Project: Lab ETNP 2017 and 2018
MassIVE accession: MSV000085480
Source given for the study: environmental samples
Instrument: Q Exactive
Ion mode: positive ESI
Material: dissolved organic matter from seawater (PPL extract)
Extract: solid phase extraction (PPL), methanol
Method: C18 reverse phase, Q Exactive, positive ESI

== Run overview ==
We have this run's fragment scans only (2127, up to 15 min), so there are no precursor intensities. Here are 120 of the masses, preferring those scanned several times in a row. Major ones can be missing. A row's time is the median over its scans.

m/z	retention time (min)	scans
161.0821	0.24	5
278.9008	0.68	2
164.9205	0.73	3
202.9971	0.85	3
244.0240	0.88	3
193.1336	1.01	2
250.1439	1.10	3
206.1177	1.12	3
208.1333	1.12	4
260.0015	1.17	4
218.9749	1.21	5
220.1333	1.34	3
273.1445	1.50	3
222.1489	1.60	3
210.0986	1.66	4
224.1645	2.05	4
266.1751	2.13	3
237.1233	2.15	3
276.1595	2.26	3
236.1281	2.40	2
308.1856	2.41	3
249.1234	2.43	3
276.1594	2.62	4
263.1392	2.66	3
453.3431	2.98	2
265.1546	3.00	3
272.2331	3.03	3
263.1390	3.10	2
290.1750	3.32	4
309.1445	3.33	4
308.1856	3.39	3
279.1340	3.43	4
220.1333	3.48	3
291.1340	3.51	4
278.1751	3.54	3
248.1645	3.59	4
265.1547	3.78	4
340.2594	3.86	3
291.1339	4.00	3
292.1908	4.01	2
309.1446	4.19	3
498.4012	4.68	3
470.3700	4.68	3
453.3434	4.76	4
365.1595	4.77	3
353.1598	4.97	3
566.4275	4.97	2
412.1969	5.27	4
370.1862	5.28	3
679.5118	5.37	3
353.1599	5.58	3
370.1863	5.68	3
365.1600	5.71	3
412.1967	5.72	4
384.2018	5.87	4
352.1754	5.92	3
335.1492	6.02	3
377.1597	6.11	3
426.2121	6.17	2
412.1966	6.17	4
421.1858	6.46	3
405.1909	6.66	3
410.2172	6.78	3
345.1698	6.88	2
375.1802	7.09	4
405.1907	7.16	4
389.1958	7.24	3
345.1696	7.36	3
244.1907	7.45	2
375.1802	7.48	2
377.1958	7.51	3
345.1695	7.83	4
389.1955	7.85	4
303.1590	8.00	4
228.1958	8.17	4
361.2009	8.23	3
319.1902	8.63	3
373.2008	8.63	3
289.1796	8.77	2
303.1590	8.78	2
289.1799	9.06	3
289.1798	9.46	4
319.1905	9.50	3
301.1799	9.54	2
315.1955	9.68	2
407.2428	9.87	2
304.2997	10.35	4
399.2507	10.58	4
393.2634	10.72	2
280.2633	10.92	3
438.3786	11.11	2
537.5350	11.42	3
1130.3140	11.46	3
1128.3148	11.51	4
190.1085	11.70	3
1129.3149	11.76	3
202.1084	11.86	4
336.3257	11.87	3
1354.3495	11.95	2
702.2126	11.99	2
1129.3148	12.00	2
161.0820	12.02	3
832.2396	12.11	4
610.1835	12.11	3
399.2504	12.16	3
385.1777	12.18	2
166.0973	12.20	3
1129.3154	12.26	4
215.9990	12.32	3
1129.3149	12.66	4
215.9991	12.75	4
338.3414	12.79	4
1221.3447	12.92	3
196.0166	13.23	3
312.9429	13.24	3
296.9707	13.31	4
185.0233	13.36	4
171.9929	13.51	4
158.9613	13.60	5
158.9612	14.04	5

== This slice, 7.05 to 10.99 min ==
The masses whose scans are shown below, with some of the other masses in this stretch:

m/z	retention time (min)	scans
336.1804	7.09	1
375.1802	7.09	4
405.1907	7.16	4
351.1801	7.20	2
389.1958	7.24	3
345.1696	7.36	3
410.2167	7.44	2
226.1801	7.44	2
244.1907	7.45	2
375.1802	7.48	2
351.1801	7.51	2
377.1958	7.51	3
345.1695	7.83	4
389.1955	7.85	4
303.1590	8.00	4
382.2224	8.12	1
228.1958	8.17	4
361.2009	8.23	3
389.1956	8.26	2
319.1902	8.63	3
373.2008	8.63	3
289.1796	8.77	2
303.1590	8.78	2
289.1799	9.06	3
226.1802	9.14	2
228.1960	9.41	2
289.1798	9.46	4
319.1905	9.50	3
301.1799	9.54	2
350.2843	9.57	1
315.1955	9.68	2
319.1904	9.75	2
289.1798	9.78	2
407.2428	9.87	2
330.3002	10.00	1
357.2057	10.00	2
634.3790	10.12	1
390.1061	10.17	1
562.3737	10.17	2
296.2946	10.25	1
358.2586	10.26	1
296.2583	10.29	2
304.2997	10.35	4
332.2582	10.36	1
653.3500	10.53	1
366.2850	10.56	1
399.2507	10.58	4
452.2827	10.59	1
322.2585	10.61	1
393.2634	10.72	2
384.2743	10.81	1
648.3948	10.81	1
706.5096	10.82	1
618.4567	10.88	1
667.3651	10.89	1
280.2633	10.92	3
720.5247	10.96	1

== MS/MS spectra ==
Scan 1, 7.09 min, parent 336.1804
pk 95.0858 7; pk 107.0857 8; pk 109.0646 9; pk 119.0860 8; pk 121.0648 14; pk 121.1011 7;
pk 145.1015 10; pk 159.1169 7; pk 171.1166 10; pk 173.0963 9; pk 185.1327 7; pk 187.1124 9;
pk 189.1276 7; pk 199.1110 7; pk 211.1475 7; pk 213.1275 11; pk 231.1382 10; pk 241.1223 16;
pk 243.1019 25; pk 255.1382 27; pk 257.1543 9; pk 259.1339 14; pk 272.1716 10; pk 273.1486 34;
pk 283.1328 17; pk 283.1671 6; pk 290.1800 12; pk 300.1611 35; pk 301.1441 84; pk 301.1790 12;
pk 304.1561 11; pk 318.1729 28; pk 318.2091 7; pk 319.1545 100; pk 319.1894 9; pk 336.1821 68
C18H26NO5+; most likely C18H22O5 as [M+NH4]+. No structure assigned. Confidence 0.76.
Peaks: 336.1821: C18H26NO5+ precursor; 319.1545: C18H23O5+; 301.1441: C18H21O4+; 283.1328: C18H19O3+; 273.1486: C17H21O3+; 259.1339: C16H19O3+; 257.1543: C17H21O2+; 255.1382: C17H19O2+; 243.1019: C15H15O3+; 241.1223: C16H17O2+; 231.1382: C15H19O2+; 213.1275: C15H17O+; 211.1475: C16H19+; 199.1110: C14H15O+; 189.1276: C13H17O+; 187.1124: C13H15O+; 185.1327: C14H17+; 173.0963: C12H13O+; 171.1166: C13H15+; 159.1169: C12H15+; 145.1015: C11H13+; 121.1011: C9H13+; 121.0648: C8H9O+; 119.0860: C9H11+; 109.0646: C7H9O+; 107.0857: C8H11+; 95.0858: C7H11+

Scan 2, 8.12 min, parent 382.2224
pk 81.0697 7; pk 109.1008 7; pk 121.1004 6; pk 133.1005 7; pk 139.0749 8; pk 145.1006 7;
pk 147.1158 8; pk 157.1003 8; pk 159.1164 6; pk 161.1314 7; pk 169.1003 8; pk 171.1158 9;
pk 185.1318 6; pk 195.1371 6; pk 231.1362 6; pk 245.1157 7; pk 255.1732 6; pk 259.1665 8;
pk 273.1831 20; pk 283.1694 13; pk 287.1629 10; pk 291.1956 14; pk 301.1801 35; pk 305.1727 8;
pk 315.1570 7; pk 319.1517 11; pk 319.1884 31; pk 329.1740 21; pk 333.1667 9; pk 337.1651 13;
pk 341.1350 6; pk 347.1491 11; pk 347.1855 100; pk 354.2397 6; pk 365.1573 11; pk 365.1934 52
C20H32NO6+; most likely C20H28O6 as [M+NH4]+. No structure assigned. A better scan would help confirm this. Confidence 0.93.
Peaks: 347.1855: C20H27O5+; 337.1651: C18H25O6+; 329.1740: C20H25O4+; 301.1801: C19H25O3+; 291.1956: C18H27O3+; 283.1694: C19H23O2+; 195.1371: C12H19O2+; 185.1318: C14H17+; 169.1003: C13H13+; 159.1164: C12H15+; 157.1003: C12H13+; 145.1006: C11H13+; 139.0749: C8H11O2+; 133.1005: C10H13+; 121.1004: C9H13+; 109.1008: C8H13+; 81.0697: C6H9+

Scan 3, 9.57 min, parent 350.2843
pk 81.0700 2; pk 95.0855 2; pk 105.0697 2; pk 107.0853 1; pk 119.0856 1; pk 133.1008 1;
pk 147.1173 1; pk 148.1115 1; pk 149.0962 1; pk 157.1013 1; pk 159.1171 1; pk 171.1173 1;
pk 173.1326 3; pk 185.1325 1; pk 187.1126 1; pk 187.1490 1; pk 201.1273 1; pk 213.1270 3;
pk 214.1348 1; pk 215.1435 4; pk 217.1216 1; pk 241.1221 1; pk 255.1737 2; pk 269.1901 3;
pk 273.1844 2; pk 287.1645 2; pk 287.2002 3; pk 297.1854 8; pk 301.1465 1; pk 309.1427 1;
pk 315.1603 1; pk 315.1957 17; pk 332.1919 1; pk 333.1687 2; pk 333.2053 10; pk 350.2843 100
By mass alone: 173.1326 C13H17+, 171.1173 C13H15+, 159.1171 C12H15+, 157.1013 C12H13+, 149.0962 C10H13O+, 147.1173 C11H15+, 133.1008 C10H13+, 119.0856 C9H11+, 107.0853 C8H11+, 105.0697 C8H9+, 95.0855 C7H11+, 81.0700 C6H9+.

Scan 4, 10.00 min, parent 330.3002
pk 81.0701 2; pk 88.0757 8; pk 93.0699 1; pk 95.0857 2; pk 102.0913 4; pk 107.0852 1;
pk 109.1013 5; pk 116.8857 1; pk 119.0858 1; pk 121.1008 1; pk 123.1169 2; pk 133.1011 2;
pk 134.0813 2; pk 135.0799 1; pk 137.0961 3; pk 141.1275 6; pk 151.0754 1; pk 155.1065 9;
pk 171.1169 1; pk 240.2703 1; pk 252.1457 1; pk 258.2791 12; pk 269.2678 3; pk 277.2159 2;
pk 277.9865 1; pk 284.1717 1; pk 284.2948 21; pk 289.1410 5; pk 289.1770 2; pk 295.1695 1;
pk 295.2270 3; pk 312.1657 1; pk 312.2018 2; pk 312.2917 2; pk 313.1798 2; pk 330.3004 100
C19H40NO3+; most likely C19H39NO3 as [M+H]+. No structure assigned. Confidence 0.83.
Chance of each structure for C19H39NO3 [M+H]+: CCCCCCCCCCCCCCN(CCO)C(C)C(=O)O (in silico), p=12%; CCCCCCCCCCCCCCCNC(C(=O)O)C(C)O, p=4%; not listed, p=84%
Peaks: 330.3004: C19H40NO3+ precursor; 284.2948: C18H38NO+; 258.2791: C16H36NO+; 155.1065: C9H15O2+; 141.1275: C9H17O+; 137.0961: C9H13O+; 135.0799: C9H11O+; 134.0813: C5H12NO3+; 133.1011: C10H13+; 123.1169: C9H15+; 121.1008: C9H13+; 119.0858: C9H11+; 109.1013: C8H13+; 107.0852: C8H11+; 102.0913: C5H12NO+; 95.0857: C7H11+; 93.0699: C7H9+; 88.0757: C4H10NO+; 81.0701: C6H9+

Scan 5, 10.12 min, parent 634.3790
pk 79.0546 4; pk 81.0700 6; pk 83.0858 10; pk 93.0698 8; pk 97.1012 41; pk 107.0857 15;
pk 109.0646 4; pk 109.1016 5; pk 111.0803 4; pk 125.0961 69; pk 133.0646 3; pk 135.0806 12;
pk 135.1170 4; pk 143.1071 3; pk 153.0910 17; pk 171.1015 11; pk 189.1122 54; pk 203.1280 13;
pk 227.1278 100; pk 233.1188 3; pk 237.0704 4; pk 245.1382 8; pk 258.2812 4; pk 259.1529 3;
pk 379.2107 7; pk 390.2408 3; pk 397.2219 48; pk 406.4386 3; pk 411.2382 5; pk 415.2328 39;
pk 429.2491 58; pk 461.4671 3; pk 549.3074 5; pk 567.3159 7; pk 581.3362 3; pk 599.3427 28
C31H56NO12+; most likely C31H52O12 as [M+NH4]+. No structure assigned. Confidence 0.99.
Peaks: 599.3427: C31H51O11+; 567.3159: C30H47O10+; 549.3074: C30H45O9+; 429.2491: C22H37O8+; 415.2328: C21H35O8+; 411.2382: C22H35O7+; 397.2219: C21H33O7+; 245.1382: C12H21O5+; 227.1278: C12H19O4+; 203.1280: C10H19O4+; 189.1122: C9H17O4+; 171.1015: C9H15O3+; 153.0910: C9H13O2+; 135.0806: C9H11O+; 125.0961: C8H13O+; 111.0803: C7H11O+; 109.1016: C8H13+; 107.0857: C8H11+; 97.1012: C7H13+; 93.0698: C7H9+; 83.0858: C6H11+; 81.0700: C6H9+; 79.0546: C6H7+

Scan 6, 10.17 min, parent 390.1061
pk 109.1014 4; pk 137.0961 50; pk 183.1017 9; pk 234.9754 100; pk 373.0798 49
Tentative formulas, best first: C14H21N3O8P+, score 0.46; C15H21ClN3O7+, score 0.26; C20H25BrNO2+, score 0.24. Precursor loses NH3 to 373.0798. By mass alone: 137.0961 C9H13O+.

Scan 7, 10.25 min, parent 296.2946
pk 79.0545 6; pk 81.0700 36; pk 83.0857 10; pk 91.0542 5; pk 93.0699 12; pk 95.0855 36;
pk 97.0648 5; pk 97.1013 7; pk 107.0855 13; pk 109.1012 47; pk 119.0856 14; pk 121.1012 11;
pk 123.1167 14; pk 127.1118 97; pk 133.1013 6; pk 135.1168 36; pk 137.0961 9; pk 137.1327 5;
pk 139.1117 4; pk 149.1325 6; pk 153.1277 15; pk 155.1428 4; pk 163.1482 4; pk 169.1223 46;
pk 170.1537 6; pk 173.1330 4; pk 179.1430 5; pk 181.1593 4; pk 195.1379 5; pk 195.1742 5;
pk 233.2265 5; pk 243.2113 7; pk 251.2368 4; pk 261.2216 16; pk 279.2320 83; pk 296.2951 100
Composition C19H38NO+; not identified further. This ion alone may not settle the call. Confidence 0.93.
Peaks: 296.2951: C19H38NO+ precursor; 233.2265: C17H29+; 195.1742: C13H23O+; 181.1593: C12H21O+; 170.1537: C10H20NO+; 155.1428: C10H19O+; 153.1277: C10H17O+; 149.1325: C11H17+; 139.1117: C9H15O+; 137.1327: C10H17+; 137.0961: C9H13O+; 135.1168: C10H15+; 133.1013: C10H13+; 127.1118: C8H15O+; 123.1167: C9H15+; 121.1012: C9H13+; 119.0856: C9H11+; 109.1012: C8H13+; 107.0855: C8H11+; 97.1013: C7H13+; 97.0648: C6H9O+; 95.0855: C7H11+; 93.0699: C7H9+; 91.0542: C7H7+; 83.0857: C6H11+; 81.0700: C6H9+; 79.0545: C6H7+

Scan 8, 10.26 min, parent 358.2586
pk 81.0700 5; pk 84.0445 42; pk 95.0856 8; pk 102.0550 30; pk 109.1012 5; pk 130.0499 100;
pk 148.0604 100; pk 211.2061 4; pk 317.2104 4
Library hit: CCCCCCCCCCCCCC(=O)NC(CCC(=O)O)C(=O)O; C19H35NO5; [M+H]+. Chain, branch and double-bond positions are not determined.
Peaks: 211.2061: C14H27O+; 148.0604: C5H10NO4+; 130.0499: C5H8NO3+; 109.1012: C8H13+; 102.0550: C4H8NO2+; 95.0856: C7H11+; 84.0445: C4H6NO+; 81.0700: C6H9+

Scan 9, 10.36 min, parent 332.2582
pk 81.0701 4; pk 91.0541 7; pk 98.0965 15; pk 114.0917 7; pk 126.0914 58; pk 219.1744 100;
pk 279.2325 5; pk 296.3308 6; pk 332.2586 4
C21H34NO2+; most likely C21H33NO2 as [M+H]+. No structure assigned. Confidence 0.93. Likely class: Benzene and substituted derivatives.
Chance of each structure for C21H33NO2 [M+H]+: 1-[(3,5-ditert-butyl-4-hydroxyphenyl)methyl]azepan-2-one, CC(C)(C)c1cc(CN2CCCCCC2=O)cc(C(C)(C)C)c1O, p=41%; not listed, p=59%
Peaks: 332.2586: C21H34NO2+ precursor; 279.2325: C18H31O2+; 219.1744: C15H23O+; 126.0914: C7H12NO+; 114.0917: C6H12NO+; 98.0965: C6H12N+; 91.0541: C7H7+

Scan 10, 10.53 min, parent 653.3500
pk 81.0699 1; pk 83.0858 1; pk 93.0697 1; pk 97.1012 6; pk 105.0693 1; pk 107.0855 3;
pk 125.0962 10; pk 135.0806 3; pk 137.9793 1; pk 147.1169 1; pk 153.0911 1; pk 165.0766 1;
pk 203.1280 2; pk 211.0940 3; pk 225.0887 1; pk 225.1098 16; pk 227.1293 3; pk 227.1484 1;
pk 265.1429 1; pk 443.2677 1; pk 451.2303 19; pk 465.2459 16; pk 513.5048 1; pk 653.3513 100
C32H54NaO12+; most likely C32H54O12 as [M+Na]+. No structure assigned. Confidence 0.95.
Peaks: 653.3513: C32H54NaO12+ precursor; 465.2459: C23H38NaO8+; 451.2303: C22H36NaO8+; 265.1429: C15H21O4+; 225.1098: C10H18NaO4+; 225.0887: C13H14NaO2+; 211.0940: C9H16NaO4+; 203.1280: C10H19O4+; 153.0911: C9H13O2+; 147.1169: C11H15+; 135.0806: C9H11O+; 125.0962: C8H13O+; 107.0855: C8H11+; 97.1012: C7H13+; 93.0697: C7H9+; 83.0858: C6H11+; 81.0699: C6H9+

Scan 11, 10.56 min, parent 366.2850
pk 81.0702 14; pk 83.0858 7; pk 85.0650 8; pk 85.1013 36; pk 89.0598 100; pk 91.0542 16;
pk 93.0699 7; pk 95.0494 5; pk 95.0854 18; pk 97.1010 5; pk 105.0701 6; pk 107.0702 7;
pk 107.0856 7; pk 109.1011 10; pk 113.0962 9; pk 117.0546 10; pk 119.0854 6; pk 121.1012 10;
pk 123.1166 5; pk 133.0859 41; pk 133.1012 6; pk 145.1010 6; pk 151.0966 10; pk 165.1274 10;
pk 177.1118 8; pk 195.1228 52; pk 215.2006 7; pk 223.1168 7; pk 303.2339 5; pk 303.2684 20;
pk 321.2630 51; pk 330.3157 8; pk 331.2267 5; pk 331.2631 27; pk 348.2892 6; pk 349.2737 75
C18H40NO6+; most likely C18H36O6 as [M+NH4]+. No structure assigned. Confidence 0.89.
Peaks: 321.2630: C17H37O5+; 223.1168: C9H19O6+; 215.2006: C13H27O2+; 195.1228: C8H19O5+; 177.1118: C8H17O4+; 165.1274: C11H17O+; 151.0966: C6H15O4+; 145.1010: C11H13+; 133.1012: C10H13+; 133.0859: C6H13O3+; 123.1166: C9H15+; 121.1012: C9H13+; 119.0854: C9H11+; 117.0546: C5H9O3+; 113.0962: C7H13O+; 109.1011: C8H13+; 107.0856: C8H11+; 107.0702: C4H11O3+; 105.0701: C8H9+; 97.1010: C7H13+; 95.0854: C7H11+; 95.0494: C6H7O+; 93.0699: C7H9+; 91.0542: C7H7+; 89.0598: C4H9O2+; 85.1013: C6H13+; 85.0650: C5H9O+; 83.0858: C6H11+; 81.0702: C6H9+

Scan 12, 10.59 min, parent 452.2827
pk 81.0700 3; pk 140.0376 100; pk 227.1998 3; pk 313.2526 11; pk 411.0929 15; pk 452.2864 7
Level 3: related to the [M+H-H2O]+ ion of a known compound, CC(CCC(=O)N(C)CCS(=O)(=O)O)C1CCC2C3CCC4CC(O)CCC4(C)C3CCC12C, with -C2H4 (-28.0313 Da). Ion formula C25H42NO4S+. The link is tentative.
Peaks: 452.2864: C25H42NO4S+ precursor; 313.2526: C22H33O+; 140.0376: C3H10NO3S+; 81.0700: C6H9+

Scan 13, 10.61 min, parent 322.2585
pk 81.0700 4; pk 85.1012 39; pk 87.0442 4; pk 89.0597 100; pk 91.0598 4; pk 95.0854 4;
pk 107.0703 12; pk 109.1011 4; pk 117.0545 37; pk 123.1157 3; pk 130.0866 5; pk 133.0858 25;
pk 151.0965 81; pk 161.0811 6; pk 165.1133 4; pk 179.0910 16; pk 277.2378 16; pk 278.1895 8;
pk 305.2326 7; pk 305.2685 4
Composition C16H36NO5+; not identified further. Confidence 0.99. Likely class: Carboxylic acids and derivatives.
Peaks: 305.2326: C16H33O5+; 277.2378: C15H33O4+; 179.0910: C7H15O5+; 161.0811: C7H13O4+; 151.0965: C6H15O4+; 133.0858: C6H13O3+; 117.0545: C5H9O3+; 107.0703: C4H11O3+; 89.0597: C4H9O2+; 85.1012: C6H13+

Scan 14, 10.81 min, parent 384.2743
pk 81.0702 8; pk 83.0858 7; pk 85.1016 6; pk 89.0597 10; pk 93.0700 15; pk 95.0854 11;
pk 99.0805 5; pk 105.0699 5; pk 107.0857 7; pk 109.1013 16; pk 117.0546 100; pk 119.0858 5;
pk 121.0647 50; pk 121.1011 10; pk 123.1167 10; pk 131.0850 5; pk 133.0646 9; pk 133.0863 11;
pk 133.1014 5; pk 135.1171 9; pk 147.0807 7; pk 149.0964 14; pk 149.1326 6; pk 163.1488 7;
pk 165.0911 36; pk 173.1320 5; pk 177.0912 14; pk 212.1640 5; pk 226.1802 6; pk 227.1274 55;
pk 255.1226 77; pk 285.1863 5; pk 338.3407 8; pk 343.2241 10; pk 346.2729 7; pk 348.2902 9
C21H38NO5+; most likely C21H34O5 as [M+NH4]+. No structure assigned. Confidence 0.94.
Peaks: 255.1226: C13H19O5+; 227.1274: C12H19O4+; 226.1802: C13H24NO2+; 212.1640: C12H22NO2+; 177.0912: C11H13O2+; 173.1320: C13H17+; 165.0911: C10H13O2+; 163.1488: C12H19+; 149.1326: C11H17+; 149.0964: C10H13O+; 147.0807: C10H11O+; 135.1171: C10H15+; 133.1014: C10H13+; 133.0646: C9H9O+; 131.0850: C10H11+; 123.1167: C9H15+; 121.1011: C9H13+; 121.0647: C8H9O+; 119.0858: C9H11+; 117.0546: C5H9O3+; 109.1013: C8H13+; 107.0857: C8H11+; 105.0699: C8H9+; 99.0805: C6H11O+; 95.0854: C7H11+; 93.0700: C7H9+; 85.1016: C6H13+; 83.0858: C6H11+; 81.0702: C6H9+

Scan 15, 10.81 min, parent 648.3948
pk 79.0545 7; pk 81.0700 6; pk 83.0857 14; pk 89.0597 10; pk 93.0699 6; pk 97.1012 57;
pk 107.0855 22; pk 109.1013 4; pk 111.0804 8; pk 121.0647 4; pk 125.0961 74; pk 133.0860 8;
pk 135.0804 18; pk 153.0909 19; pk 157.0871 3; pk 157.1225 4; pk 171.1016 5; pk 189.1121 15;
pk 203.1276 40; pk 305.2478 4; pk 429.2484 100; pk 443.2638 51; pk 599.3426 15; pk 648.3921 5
C32H58NO12+; most likely C32H54O12 as [M+NH4]+. No structure assigned. Confidence 0.99.
Peaks: 648.3921: C32H58NO12+ precursor; 599.3426: C31H51O11+; 443.2638: C23H39O8+; 429.2484: C22H37O8+; 305.2478: C20H33O2+; 203.1276: C10H19O4+; 189.1121: C9H17O4+; 171.1016: C9H15O3+; 157.1225: C9H17O2+; 153.0909: C9H13O2+; 135.0804: C9H11O+; 133.0860: C6H13O3+; 125.0961: C8H13O+; 111.0804: C7H11O+; 109.1013: C8H13+; 107.0855: C8H11+; 97.1012: C7H13+; 93.0699: C7H9+; 89.0597: C4H9O2+; 83.0857: C6H11+; 81.0700: C6H9+; 79.0545: C6H7+

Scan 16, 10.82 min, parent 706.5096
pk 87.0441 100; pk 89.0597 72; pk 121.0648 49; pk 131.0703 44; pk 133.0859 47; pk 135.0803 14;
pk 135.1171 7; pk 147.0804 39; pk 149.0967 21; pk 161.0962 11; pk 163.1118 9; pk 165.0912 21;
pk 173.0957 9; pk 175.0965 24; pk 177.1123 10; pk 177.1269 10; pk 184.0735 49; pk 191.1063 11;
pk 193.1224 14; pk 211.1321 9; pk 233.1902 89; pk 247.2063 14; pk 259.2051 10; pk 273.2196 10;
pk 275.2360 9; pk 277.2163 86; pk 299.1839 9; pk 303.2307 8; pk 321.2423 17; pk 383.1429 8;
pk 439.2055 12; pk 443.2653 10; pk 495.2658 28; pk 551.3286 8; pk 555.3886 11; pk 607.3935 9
Tentative formulas, best first: C37H72NO11+, score 0.74. Under C37H72NO11+: assigned ions: 321.2423 C20H33O3+, 277.2163 C18H29O2+, 259.2051 C18H27O+, 247.2063 C17H27O+, 233.1902 C16H25O+, 211.1321 C12H19O3+, 193.1224 C12H17O2+, 191.1063 C12H15O2+, 177.1269 C12H17O+, 175.0965 C8H15O4+, 173.0957 C12H13O+, 165.0912 C10H13O2+, 163.1118 C11H15O+, 161.0962 C11H13O+, 149.0967 C10H13O+, 147.0804 C10H11O+, 135.1171 C10H15+, 135.0803 C9H11O+, 131.0703 C6H11O3+, 121.0648 C8H9O+, 87.0441 C4H7O2+.

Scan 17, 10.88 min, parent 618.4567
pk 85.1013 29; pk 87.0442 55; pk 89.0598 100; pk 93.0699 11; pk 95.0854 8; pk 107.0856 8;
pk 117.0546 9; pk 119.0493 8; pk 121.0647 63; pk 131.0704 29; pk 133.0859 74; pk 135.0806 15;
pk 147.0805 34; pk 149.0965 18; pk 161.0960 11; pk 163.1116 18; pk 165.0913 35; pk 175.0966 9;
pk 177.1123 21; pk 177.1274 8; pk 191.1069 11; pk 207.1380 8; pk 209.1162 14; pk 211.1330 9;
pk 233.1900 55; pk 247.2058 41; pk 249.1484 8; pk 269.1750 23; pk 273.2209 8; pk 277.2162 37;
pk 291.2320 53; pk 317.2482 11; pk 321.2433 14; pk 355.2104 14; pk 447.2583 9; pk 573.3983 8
C33H64NO9+; most likely C33H60O9 as [M+NH4]+. No structure assigned. Confidence 0.87.
Peaks: 573.3983: C31H57O9+; 447.2583: C22H39O9+; 321.2433: C20H33O3+; 317.2482: C21H33O2+; 291.2320: C19H31O2+; 277.2162: C18H29O2+; 273.2209: C19H29O+; 269.1750: C15H25O4+; 249.1484: C15H21O3+; 247.2058: C17H27O+; 233.1900: C16H25O+; 211.1330: C12H19O3+; 207.1380: C13H19O2+; 191.1069: C12H15O2+; 177.1274: C12H17O+; 175.0966: C8H15O4+; 165.0913: C10H13O2+; 163.1116: C11H15O+; 161.0960: C11H13O+; 149.0965: C10H13O+; 147.0805: C10H11O+; 135.0806: C9H11O+; 131.0704: C6H11O3+; 121.0647: C8H9O+; 119.0493: C8H7O+; 117.0546: C5H9O3+; 107.0856: C8H11+; 95.0854: C7H11+; 93.0699: C7H9+; 87.0442: C4H7O2+; 85.1013: C6H13+

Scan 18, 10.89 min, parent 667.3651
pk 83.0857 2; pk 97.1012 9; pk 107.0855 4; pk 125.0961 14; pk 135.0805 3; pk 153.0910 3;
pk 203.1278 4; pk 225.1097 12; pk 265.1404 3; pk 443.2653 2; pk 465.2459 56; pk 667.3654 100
C33H56NaO12+; most likely C33H56O12 as [M+Na]+. No structure assigned. Confidence 0.99.
Chance of each structure for C33H56O12 [M+Na]+: COC(=O)CCCCCCCC(=O)OCC(COC(=O)CCCCCCCC(=O)OC)OC(=O)CCCCCCCC(=O)OC (in silico), p=20%; not listed, p=80%
Peaks: 667.3654: C33H56NaO12+ precursor; 465.2459: C23H38NaO8+; 443.2653: C23H39O8+; 265.1404: C13H22NaO4+; 225.1097: C10H18NaO4+; 203.1278: C10H19O4+; 153.0910: C9H13O2+; 135.0805: C9H11O+; 125.0961: C8H13O+; 107.0855: C8H11+; 97.1012: C7H13+

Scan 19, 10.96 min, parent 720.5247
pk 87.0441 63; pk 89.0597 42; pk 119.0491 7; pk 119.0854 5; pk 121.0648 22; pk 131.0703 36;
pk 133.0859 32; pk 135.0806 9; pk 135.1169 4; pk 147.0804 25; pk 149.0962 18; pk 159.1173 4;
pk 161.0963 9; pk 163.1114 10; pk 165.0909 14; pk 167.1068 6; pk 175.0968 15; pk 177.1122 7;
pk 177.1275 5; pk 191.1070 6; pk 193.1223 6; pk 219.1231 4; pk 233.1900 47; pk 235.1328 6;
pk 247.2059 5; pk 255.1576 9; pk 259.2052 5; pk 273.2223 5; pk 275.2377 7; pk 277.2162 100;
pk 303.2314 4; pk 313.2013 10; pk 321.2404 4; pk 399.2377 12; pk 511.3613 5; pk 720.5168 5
C38H74NO11+; most likely C38H70O11 as [M+NH4]+. No structure assigned. Confidence 0.93.
Peaks: 313.2013: C17H29O5+; 303.2314: C20H31O2+; 277.2162: C18H29O2+; 275.2377: C19H31O+; 273.2223: C19H29O+; 259.2052: C18H27O+; 247.2059: C17H27O+; 235.1328: C14H19O3+; 233.1900: C16H25O+; 193.1223: C12H17O2+; 191.1070: C12H15O2+; 177.1275: C12H17O+; 175.0968: C8H15O4+; 167.1068: C10H15O2+; 165.0909: C10H13O2+; 163.1114: C11H15O+; 161.0963: C11H13O+; 159.1173: C12H15+; 149.0962: C10H13O+; 147.0804: C10H11O+; 135.1169: C10H15+; 135.0806: C9H11O+; 131.0703: C6H11O3+; 121.0648: C8H9O+; 119.0854: C9H11+; 119.0491: C8H7O+; 87.0441: C4H7O2+

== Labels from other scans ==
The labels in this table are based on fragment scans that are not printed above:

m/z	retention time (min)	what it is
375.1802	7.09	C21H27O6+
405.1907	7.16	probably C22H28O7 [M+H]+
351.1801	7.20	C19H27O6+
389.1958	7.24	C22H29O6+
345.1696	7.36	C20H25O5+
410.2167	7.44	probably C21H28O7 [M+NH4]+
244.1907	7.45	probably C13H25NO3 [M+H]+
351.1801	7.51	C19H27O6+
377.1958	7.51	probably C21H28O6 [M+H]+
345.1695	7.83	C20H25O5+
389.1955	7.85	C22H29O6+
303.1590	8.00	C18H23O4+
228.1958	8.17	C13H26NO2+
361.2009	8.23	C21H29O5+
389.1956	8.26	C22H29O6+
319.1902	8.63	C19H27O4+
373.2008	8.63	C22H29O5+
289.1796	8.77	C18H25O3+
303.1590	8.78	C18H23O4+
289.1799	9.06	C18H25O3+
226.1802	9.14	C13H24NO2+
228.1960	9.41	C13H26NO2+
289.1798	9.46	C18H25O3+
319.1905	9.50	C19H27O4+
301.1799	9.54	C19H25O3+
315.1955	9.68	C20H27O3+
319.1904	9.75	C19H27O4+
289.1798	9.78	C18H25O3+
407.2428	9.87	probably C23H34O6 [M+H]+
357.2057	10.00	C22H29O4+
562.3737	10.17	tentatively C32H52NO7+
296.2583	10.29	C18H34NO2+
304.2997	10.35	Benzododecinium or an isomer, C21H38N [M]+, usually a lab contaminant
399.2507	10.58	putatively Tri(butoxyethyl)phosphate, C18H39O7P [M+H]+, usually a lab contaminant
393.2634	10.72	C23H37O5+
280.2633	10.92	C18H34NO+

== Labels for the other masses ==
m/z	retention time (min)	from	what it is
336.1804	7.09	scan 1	probably C18H22O5 [M+NH4]+
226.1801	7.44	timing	probably [M+H-H2O]+ of the molecule that gives 244.1907 (C13H25NO3)
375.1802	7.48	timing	probably [M+H-H2O]+ of the molecule that gives 410.2167 (C21H28O7)
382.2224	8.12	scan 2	probably C20H28O6 [M+NH4]+
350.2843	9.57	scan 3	unknown
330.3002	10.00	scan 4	probably C19H39NO3 [M+H]+
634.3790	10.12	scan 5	probably C31H52O12 [M+NH4]+
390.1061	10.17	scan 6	unknown
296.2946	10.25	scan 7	probably C19H38NO+
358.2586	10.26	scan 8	putatively CCCCCCCCCCCCCC(=O)NC(CCC(=O)O)C(=O)O or an isomer, C19H35NO5 [M+H]+
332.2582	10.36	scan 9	probably C21H33NO2 [M+H]+
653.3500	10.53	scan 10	probably C32H54O12 [M+Na]+
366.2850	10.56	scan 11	probably C18H36O6 [M+NH4]+
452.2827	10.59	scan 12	C25H42NO4S+
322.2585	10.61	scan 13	C16H36NO5+
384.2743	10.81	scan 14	probably C21H34O5 [M+NH4]+
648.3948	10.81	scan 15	probably C32H54O12 [M+NH4]+
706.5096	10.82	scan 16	unknown
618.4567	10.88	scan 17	probably C33H60O9 [M+NH4]+
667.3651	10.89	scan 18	probably C33H56O12 [M+Na]+
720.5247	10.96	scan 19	probably C38H70O11 [M+NH4]+

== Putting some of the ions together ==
- At 7.44 min, 2 masses probably come from one molecule, C21H28O7: 410.2167 [M+NH4]+ and 375.1802 [M+H-H2O]+.
- At 7.45 min, 2 masses probably come from one molecule, C13H25NO3: 244.1907 [M+H]+ and 226.1801 [M+H-H2O]+.